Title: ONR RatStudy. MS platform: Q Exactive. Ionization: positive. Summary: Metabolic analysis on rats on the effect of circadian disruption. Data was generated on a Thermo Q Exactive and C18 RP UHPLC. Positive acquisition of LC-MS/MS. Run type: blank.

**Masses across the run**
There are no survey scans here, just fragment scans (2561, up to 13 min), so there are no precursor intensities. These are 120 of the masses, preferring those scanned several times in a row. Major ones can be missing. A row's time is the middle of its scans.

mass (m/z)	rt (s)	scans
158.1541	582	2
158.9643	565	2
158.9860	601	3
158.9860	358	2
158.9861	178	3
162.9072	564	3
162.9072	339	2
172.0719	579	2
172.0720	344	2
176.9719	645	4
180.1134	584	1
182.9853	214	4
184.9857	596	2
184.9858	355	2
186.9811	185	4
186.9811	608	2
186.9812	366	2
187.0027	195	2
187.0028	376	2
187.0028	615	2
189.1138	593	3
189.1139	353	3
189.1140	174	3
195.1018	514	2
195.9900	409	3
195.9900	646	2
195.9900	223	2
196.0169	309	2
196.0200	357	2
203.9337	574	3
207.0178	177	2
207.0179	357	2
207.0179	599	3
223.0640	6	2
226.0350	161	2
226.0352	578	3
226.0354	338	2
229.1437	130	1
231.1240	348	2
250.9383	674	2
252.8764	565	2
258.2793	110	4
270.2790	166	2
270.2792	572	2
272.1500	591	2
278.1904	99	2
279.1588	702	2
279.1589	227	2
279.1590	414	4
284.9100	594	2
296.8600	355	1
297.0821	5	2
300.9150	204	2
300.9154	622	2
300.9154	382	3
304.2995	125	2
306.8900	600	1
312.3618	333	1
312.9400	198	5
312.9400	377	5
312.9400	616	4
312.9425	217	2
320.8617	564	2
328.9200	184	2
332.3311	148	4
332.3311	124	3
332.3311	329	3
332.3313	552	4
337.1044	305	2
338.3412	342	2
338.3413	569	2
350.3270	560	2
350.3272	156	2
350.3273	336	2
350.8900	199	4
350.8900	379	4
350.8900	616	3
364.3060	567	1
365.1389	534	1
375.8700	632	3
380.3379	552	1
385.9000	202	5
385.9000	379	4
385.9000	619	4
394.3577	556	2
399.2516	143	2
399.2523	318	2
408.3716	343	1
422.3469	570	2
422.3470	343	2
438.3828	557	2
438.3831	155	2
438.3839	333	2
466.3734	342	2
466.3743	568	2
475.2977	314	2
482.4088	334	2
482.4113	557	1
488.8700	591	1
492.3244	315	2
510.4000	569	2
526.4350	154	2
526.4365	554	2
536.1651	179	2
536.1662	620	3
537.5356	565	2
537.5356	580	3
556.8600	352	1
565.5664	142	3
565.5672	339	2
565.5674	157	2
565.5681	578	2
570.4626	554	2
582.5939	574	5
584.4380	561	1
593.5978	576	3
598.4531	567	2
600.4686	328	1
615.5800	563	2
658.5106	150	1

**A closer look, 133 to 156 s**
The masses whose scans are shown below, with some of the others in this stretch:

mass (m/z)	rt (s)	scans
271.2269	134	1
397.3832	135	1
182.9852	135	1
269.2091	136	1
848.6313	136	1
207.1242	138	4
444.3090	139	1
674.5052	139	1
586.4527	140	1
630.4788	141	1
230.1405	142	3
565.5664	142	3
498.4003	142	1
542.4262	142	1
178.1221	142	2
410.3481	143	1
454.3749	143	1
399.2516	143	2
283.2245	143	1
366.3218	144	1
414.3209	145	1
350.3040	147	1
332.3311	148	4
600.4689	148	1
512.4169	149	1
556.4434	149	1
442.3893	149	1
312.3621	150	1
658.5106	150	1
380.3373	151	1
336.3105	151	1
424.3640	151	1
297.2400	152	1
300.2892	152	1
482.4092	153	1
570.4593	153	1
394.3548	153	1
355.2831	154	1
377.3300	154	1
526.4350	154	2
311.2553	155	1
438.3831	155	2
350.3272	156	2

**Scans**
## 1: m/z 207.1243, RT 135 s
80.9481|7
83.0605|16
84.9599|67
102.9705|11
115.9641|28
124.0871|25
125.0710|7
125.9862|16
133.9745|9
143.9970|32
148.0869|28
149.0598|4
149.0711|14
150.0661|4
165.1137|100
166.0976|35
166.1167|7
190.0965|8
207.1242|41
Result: The ion is C10H15N4O+.
Annotated peaks:
83.0605 C4H7N2+
124.0871 C6H10N3+ loss of C4H5NO
125.0710 C6H9N2O+ loss of C4H6N2
148.0869 C8H10N3+ loss of C2H5NO
149.0711 C8H9N2O+ loss of C2H6N2
150.0661 C7H8N3O+ loss of C3H7N
165.1137 C8H13N4+ loss of C2H2O
166.0976 C8H12N3O+ loss of C2H3N
190.0965 C10H12N3O+ loss of NH3
207.1242 C10H15N4O+ (precursor)

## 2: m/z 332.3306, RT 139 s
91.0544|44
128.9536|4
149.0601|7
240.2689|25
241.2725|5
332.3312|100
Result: The ion is C23H42N+. Class: Benzene and substituted derivatives.
Annotated peaks:
91.0544 C7H7+
240.2689 C16H34N+ loss of C7H8
332.3312 C23H42N+ (precursor)

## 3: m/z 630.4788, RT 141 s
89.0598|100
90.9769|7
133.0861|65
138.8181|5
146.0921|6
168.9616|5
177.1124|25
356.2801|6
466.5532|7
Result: Likely formula C31H64O11 ([M+NH4]+, ion C31H68NO11+). Class: Organooxygen compounds.
Ranked candidates for C31H64O11 [M+NH4]+:
CCCCCCCCCCCOCCOCCOCCOCCOCCOCCOCCOCCOCCOCCO: 13%
CCCCCCCCCC(C)OCCOCCOCCOCCOCCOCCOCCOCCOCCOCCO (in silico): 3%
something else: 84%
Annotated peaks:
89.0598 C4H9O2+
133.0861 C6H13O3+
177.1124 C8H17O4+

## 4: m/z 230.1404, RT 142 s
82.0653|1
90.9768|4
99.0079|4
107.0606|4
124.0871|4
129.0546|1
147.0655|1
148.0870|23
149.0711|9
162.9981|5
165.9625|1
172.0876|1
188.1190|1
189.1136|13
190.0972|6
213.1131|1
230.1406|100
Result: Tentative composition C12H16N5+.
Annotated peaks:
82.0653 C5H8N+
107.0606 C6H7N2+
124.0871 C6H10N3+
147.0655 C7H7N4+ loss of C5H9N
148.0870 C8H10N3+ loss of C4H6N2
172.0876 C10H10N3+ loss of C2H6N2
188.1190 C11H14N3+ loss of CH2N2
189.1136 C10H13N4+ loss of C2H3N
213.1131 C12H13N4+ loss of NH3
230.1406 C12H16N5+ (precursor)

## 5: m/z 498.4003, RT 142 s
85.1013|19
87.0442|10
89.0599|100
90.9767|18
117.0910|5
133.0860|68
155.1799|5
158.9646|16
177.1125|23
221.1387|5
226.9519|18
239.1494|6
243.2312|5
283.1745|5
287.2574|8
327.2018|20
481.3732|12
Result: Likely formula C25H52O8 ([M+NH4]+, ion C25H56NO8+). Class: Organooxygen compounds.
Ranked candidates for C25H52O8 [M+NH4]+:
CCCCCCCCCCCOCCOCCOCCOCCOCCOCCOCCO: 50%
something else: 50%
Annotated peaks:
85.1013 C6H13+
87.0442 C4H7O2+
89.0599 C4H9O2+
117.0910 C6H13O2+
133.0860 C6H13O3+
155.1799 C11H23+
177.1125 C8H17O4+
221.1387 C10H21O5+
239.1494 C10H23O6+
243.2312 C15H31O2+
283.1745 C12H27O7+
327.2018 C14H31O8+
481.3732 C25H53O8+ loss of NH3

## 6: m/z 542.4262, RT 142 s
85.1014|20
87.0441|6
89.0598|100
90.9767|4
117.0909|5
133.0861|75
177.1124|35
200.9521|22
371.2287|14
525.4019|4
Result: Likely formula C27H56O9 ([M+NH4]+, ion C27H60NO9+). Class: Organooxygen compounds.
Ranked candidates for C27H56O9 [M+NH4]+:
CCCCCCCCCCCOCCOCCOCCOCCOCCOCCOCCOCCO: 18%
CCCCCCCCCC(C)OCCOCCOCCOCCOCCOCCOCCOCCO (in silico): 10%
CCCCCCCCC(CC)OCCOCCOCCOCCOCCOCCOCCOCCO (in silico): 4%
something else: 68%
Annotated peaks:
85.1014 C6H13+
87.0441 C4H7O2+
89.0598 C4H9O2+
117.0909 C6H13O2+
133.0861 C6H13O3+
177.1124 C8H17O4+
371.2287 C16H35O9+
525.4019 C27H57O9+ loss of NH3

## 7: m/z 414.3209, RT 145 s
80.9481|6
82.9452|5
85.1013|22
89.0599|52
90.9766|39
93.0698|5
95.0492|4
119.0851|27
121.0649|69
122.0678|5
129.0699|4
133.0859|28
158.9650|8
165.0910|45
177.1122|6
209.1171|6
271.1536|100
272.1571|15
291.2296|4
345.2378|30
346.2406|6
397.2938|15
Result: Likely formula C23H40O5 ([M+NH4]+, ion C23H44NO5+).
Annotated peaks:
85.1013 C6H13+
93.0698 C7H9+
95.0492 C6H7O+
119.0851 C9H11+
121.0649 C8H9O+
129.0699 C10H9+
165.0910 C10H13O2+
209.1171 C12H17O3+
271.1536 C14H23O5+
397.2938 C23H41O5+ loss of NH3

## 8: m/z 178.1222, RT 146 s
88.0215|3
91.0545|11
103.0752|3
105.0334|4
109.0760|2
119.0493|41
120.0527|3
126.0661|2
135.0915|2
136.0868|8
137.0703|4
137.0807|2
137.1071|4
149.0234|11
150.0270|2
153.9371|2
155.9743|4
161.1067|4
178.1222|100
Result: The ion is C11H16NO+.
Annotated peaks:
91.0545 C7H7+ loss of C4H9NO
105.0334 C7H5O+ loss of C4H11N
119.0493 C8H7O+ loss of C3H9N
178.1222 C11H16NO+ (precursor)

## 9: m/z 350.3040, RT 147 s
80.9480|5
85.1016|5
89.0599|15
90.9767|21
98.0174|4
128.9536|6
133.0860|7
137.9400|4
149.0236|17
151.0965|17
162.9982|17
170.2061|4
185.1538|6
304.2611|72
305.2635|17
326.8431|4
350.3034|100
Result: Neutral losses: C2H6O to 304.2611.

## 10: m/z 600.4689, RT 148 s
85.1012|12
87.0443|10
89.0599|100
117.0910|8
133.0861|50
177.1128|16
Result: Likely formula C30H62O10 ([M+NH4]+, ion C30H66NO10+). Class: Organooxygen compounds.
Ranked candidates for C30H62O10 [M+NH4]+:
CCCCCCCCCCOCC(C)OCC(C)OCCOCCOCCOCCOCCOCCOCCO: 51%
Polidocanol, CCCCCCCCCCCCOCCOCCOCCOCCOCCOCCOCCOCCOCCO: 3%
something else: 46%
Annotated peaks:
85.1012 C6H13+
87.0443 C4H7O2+
89.0599 C4H9O2+
117.0910 C6H13O2+
133.0861 C6H13O3+
177.1128 C8H17O4+

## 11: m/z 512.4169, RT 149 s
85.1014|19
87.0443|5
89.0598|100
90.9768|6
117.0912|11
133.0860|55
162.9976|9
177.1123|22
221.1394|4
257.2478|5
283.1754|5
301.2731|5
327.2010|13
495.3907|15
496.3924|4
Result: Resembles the [M+NH4]+ spectrum of Polidocanol (CCCCCCCCCCCCOCCOCCOCCOCCOCCOCCOCCOCCOCCO, m/z 600.4681); the precursor differs by -C4H8O2. Likely C26H54O8, observed as [M+NH4]+. The link is tentative.
Annotated peaks:
85.1014 C6H13+
87.0443 C4H7O2+
89.0598 C4H9O2+
117.0912 C6H13O2+
133.0860 C6H13O3+
177.1123 C8H17O4+
221.1394 C10H21O5+
257.2478 C16H33O2+
283.1754 C12H27O7+
327.2010 C14H31O8+
495.3907 C26H55O8+ loss of NH3

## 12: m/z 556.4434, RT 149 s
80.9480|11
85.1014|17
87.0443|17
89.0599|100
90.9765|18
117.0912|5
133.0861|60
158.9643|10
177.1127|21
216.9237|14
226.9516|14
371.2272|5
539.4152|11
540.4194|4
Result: [M+NH4]+ of C28H58O9; a weak lead is Octaethylene glycol monododecyl ether, CCCCCCCCCCCCOCCOCCOCCOCCOCCOCCOCCOCCO or something close to it. Class: Organooxygen compounds.
Ranked candidates for C28H58O9 [M+NH4]+:
Octaethylene glycol monododecyl ether, CCCCCCCCCCCCOCCOCCOCCOCCOCCOCCOCCOCCO: 40%
something else: 60%
Annotated peaks:
85.1014 C6H13+
87.0443 C4H7O2+
89.0599 C4H9O2+
117.0912 C6H13O2+
133.0861 C6H13O3+
177.1127 C8H17O4+
371.2272 C16H35O9+
539.4152 C28H59O9+ loss of NH3

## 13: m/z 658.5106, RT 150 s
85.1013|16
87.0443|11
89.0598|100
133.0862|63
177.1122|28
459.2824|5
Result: [M+NH4]+ of C33H68O11; a weak lead is C13-Alcohol-10-ethoxylate, CCCCCCCCCCCCCOCCOCCOCCOCCOCCOCCOCCOCCOCCOCCO or something close to it. Class: Organooxygen compounds.
Ranked candidates for C33H68O11 [M+NH4]+:
C13-Alcohol-10-ethoxylate, CCCCCCCCCCCCCOCCOCCOCCOCCOCCOCCOCCOCCOCCOCCO: 41%
CC(C)CCCCCCCCCCOCCOCCOCCOCCOCCOCCOCCOCCOCCOCCO: 5%
something else: 54%
Annotated peaks:
85.1013 C6H13+
87.0443 C4H7O2+
89.0598 C4H9O2+
133.0862 C6H13O3+
177.1122 C8H17O4+
459.2824 C20H43O11+

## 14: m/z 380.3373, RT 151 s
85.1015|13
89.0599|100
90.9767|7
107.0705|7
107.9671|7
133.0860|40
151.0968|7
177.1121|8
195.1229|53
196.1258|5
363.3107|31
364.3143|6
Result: Likely 3,6,9,12-Tetraoxatetracosan-1-ol, CCCCCCCCCCCCOCCOCCOCCOCCO or a close isomer (C20H42O5, [M+NH4]+). Class: Organooxygen compounds.
Ranked candidates for C20H42O5 [M+NH4]+:
3,6,9,12-Tetraoxatetracosan-1-ol, CCCCCCCCCCCCOCCOCCOCCOCCO: 34%
2-[2-[2-(2-dodecan-2-yloxyethoxy)ethoxy]ethoxy]ethanol, CCCCCCCCCCC(C)OCCOCCOCCOCCO: 9%
2-[2-[2-(2-dodecan-3-yloxyethoxy)ethoxy]ethoxy]ethanol, CCCCCCCCCC(CC)OCCOCCOCCOCCO: 6%
something else: 51%
Annotated peaks:
85.1015 C6H13+
107.0705 C4H11O3+
151.0968 C6H15O4+
195.1229 C8H19O5+
363.3107 C20H43O5+ loss of NH3

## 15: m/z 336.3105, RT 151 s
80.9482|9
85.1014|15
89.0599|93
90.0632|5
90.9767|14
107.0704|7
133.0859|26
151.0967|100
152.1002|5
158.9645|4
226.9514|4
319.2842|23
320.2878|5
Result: Triethylene Glycol Monododecyl Ether, CCCCCCCCCCCCOCCOCCOCCO or a close isomer (C18H38O4, [M+NH4]+). Class: Organooxygen compounds.
Ranked candidates for C18H38O4 [M+NH4]+:
Triethylene Glycol Monododecyl Ether, CCCCCCCCCCCCOCCOCCOCCO: 36%
2-[2-[2-(10-methylundecoxy)ethoxy]ethoxy]ethanol, CC(C)CCCCCCCCCOCCOCCOCCO: 6%
2-[2-[2-(3-methylundecoxy)ethoxy]ethoxy]ethanol, CCCCCCCCC(C)CCOCCOCCOCCO: 5%
2-[2-[2-(9-methylundecoxy)ethoxy]ethoxy]ethanol, CCC(C)CCCCCCCCOCCOCCOCCO: 4%
2-[2-[2-(5-methylundecoxy)ethoxy]ethoxy]ethanol, CCCCCCC(C)CCCCOCCOCCOCCO: 3%
something else: 46%
Annotated peaks:
85.1014 C6H13+
107.0704 C4H11O3+
151.0967 C6H15O4+
319.2842 C18H39O4+ loss of NH3

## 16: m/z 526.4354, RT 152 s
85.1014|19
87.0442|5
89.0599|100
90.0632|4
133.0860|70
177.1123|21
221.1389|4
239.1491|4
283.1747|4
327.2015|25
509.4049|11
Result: Likely formula C27H56O8 ([M+NH4]+, ion C27H60NO8+).
Ranked candidates for C27H56O8 [M+NH4]+:
CCCCCCCCCCCCCOCCOCCOCCOCCOCCOCCOCCO: 19%
CCCCCCCCCCCC(C)OCCOCCOCCOCCOCCOCCOCCO (in silico): 10%
something else: 71%
Annotated peaks:
85.1014 C6H13+
87.0442 C4H7O2+
239.1491 C10H23O6+
283.1747 C12H27O7+
327.2015 C14H31O8+
509.4049 C27H57O8+ loss of NH3

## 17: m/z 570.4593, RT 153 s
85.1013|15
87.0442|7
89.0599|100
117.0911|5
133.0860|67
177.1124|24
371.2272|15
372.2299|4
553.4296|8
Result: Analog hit: Polidocanol | CCCCCCCCCCCCOCCOCCOCCOCCOCCOCCOCCOCCOCCO | [M+NH4]+ | delta -30.0106 | -CH2O. That gives C29H60O9 ([M+NH4]+). Treat the relationship as a lead only.
Annotated peaks:
85.1013 C6H13+
87.0442 C4H7O2+
89.0599 C4H9O2+
117.0911 C6H13O2+
133.0860 C6H13O3+
177.1124 C8H17O4+
371.2272 C16H35O9+
553.4296 C29H61O9+ loss of NH3

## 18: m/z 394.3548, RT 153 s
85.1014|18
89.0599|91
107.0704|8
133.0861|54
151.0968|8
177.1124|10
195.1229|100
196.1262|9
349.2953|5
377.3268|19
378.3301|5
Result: Likely formula C21H44O5 ([M+NH4]+, ion C21H48NO5+). Class: Organooxygen compounds.
Annotated peaks:
85.1014 C6H13+
107.0704 C4H11O3+
151.0968 C6H15O4+
195.1229 C8H19O5+
349.2953 C19H41O5+ loss of C2H7N
377.3268 C21H45O5+ loss of NH3

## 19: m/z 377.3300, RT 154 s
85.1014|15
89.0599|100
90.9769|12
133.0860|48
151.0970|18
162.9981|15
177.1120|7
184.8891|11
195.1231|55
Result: Comes out with scan 18, and the two masses fit one molecule, C21H44O5, as [M+NH4]+ there and [M+H]+ here. So this ion is probably C21H45O5+.
Ranked candidates for C21H44O5 [M+H]+:
2-[2-[2-(2-tridecoxyethoxy)ethoxy]ethoxy]ethanol, CCCCCCCCCCCCCOCCOCCOCCOCCO: 46%
2-[2-[2-[2-(11-methyldodecoxy)ethoxy]ethoxy]ethoxy]ethanol, CC(C)CCCCCCCCCCOCCOCCOCCOCCO: 3%
something else: 51%
Annotated peaks:
85.1014 C6H13+
151.0970 C6H15O4+
195.1231 C8H19O5+

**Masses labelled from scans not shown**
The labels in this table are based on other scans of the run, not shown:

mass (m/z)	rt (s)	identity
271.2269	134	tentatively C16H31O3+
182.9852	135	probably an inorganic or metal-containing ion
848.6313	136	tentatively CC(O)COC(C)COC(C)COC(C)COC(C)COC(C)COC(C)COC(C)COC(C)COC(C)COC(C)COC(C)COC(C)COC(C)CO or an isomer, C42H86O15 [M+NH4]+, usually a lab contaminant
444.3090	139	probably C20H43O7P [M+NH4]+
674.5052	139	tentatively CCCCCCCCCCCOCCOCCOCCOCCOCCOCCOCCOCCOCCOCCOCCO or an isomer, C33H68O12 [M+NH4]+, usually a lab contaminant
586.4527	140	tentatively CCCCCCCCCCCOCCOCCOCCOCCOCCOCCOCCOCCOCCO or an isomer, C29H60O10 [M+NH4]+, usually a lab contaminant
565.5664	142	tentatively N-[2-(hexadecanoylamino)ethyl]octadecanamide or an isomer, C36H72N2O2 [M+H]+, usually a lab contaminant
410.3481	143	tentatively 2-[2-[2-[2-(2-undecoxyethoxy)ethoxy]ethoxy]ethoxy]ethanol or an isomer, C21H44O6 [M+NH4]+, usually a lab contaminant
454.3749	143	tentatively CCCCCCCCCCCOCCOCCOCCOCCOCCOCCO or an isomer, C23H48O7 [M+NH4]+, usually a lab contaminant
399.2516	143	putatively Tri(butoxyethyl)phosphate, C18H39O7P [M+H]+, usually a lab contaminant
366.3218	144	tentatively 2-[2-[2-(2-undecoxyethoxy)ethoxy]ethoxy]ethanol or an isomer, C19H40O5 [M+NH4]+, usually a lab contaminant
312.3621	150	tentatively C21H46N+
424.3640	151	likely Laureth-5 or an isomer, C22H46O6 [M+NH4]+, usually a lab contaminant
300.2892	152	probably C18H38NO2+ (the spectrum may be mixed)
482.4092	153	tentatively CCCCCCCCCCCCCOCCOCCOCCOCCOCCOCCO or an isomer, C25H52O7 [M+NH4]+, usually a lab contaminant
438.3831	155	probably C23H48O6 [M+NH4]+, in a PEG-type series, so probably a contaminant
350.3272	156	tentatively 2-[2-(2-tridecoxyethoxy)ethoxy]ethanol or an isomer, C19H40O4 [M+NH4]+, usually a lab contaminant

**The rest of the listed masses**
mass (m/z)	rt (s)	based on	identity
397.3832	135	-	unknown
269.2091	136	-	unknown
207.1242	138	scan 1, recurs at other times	C10H15N4O+ (perhaps background, or a peak's tail)
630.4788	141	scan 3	probably C31H64O11 [M+NH4]+, in a PEG-type series, so probably a contaminant
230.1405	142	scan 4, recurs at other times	tentatively C12H16N5+ (perhaps background, or a peak's tail)
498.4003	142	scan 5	probably C25H52O8 [M+NH4]+, in a PEG-type series, so probably a contaminant
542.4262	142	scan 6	probably C27H56O9 [M+NH4]+, in a PEG-type series, so probably a contaminant
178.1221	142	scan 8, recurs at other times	C11H16NO+ (perhaps background, or a peak's tail)
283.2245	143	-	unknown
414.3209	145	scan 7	probably C23H40O5 [M+NH4]+
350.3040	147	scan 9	unknown
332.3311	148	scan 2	C23H42N+
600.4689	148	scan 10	probably C30H62O10 [M+NH4]+, in a PEG-type series, so probably a contaminant
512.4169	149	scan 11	probably C26H54O8 [M+NH4]+, in a PEG-type series, so probably a contaminant
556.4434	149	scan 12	tentatively Octaethylene glycol monododecyl ether or an isomer, C28H58O9 [M+NH4]+, usually a lab contaminant
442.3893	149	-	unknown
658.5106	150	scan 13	tentatively C13-Alcohol-10-ethoxylate or an isomer, C33H68O11 [M+NH4]+, usually a lab contaminant
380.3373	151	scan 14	likely 3,6,9,12-Tetraoxatetracosan-1-ol or an isomer, C20H42O5 [M+NH4]+, usually a lab contaminant
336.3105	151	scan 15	Triethylene Glycol Monododecyl Ether or an isomer, C18H38O4 [M+NH4]+, usually a lab contaminant
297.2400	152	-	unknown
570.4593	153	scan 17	probably C29H60O9 [M+NH4]+, in a PEG-type series, so probably a contaminant
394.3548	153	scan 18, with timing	probably [M+NH4]+ of the molecule that gives 377.3300 (C21H44O5)
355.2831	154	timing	probably [M+Na]+ of the molecule that gives 350.3272 (tentatively 2-[2-(2-tridecoxyethoxy)ethoxy]ethanol or an isomer), usually a lab contaminant
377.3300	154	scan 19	probably C21H44O5 [M+H]+
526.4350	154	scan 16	probably C27H56O8 [M+NH4]+, in a PEG-type series, so probably a contaminant
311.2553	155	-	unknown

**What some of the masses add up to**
- At 154 s, 2 masses probably come from one molecule, C21H44O5: 377.3300 [M+H]+ and 394.3548 [M+NH4]+.
- At 156 s, 2 masses probably come from one molecule, tentatively 2-[2-(2-tridecoxyethoxy)ethoxy]ethanol or an isomer (C19H40O4), usually a lab contaminant: 350.3272 [M+NH4]+ and 355.2831 [M+Na]+.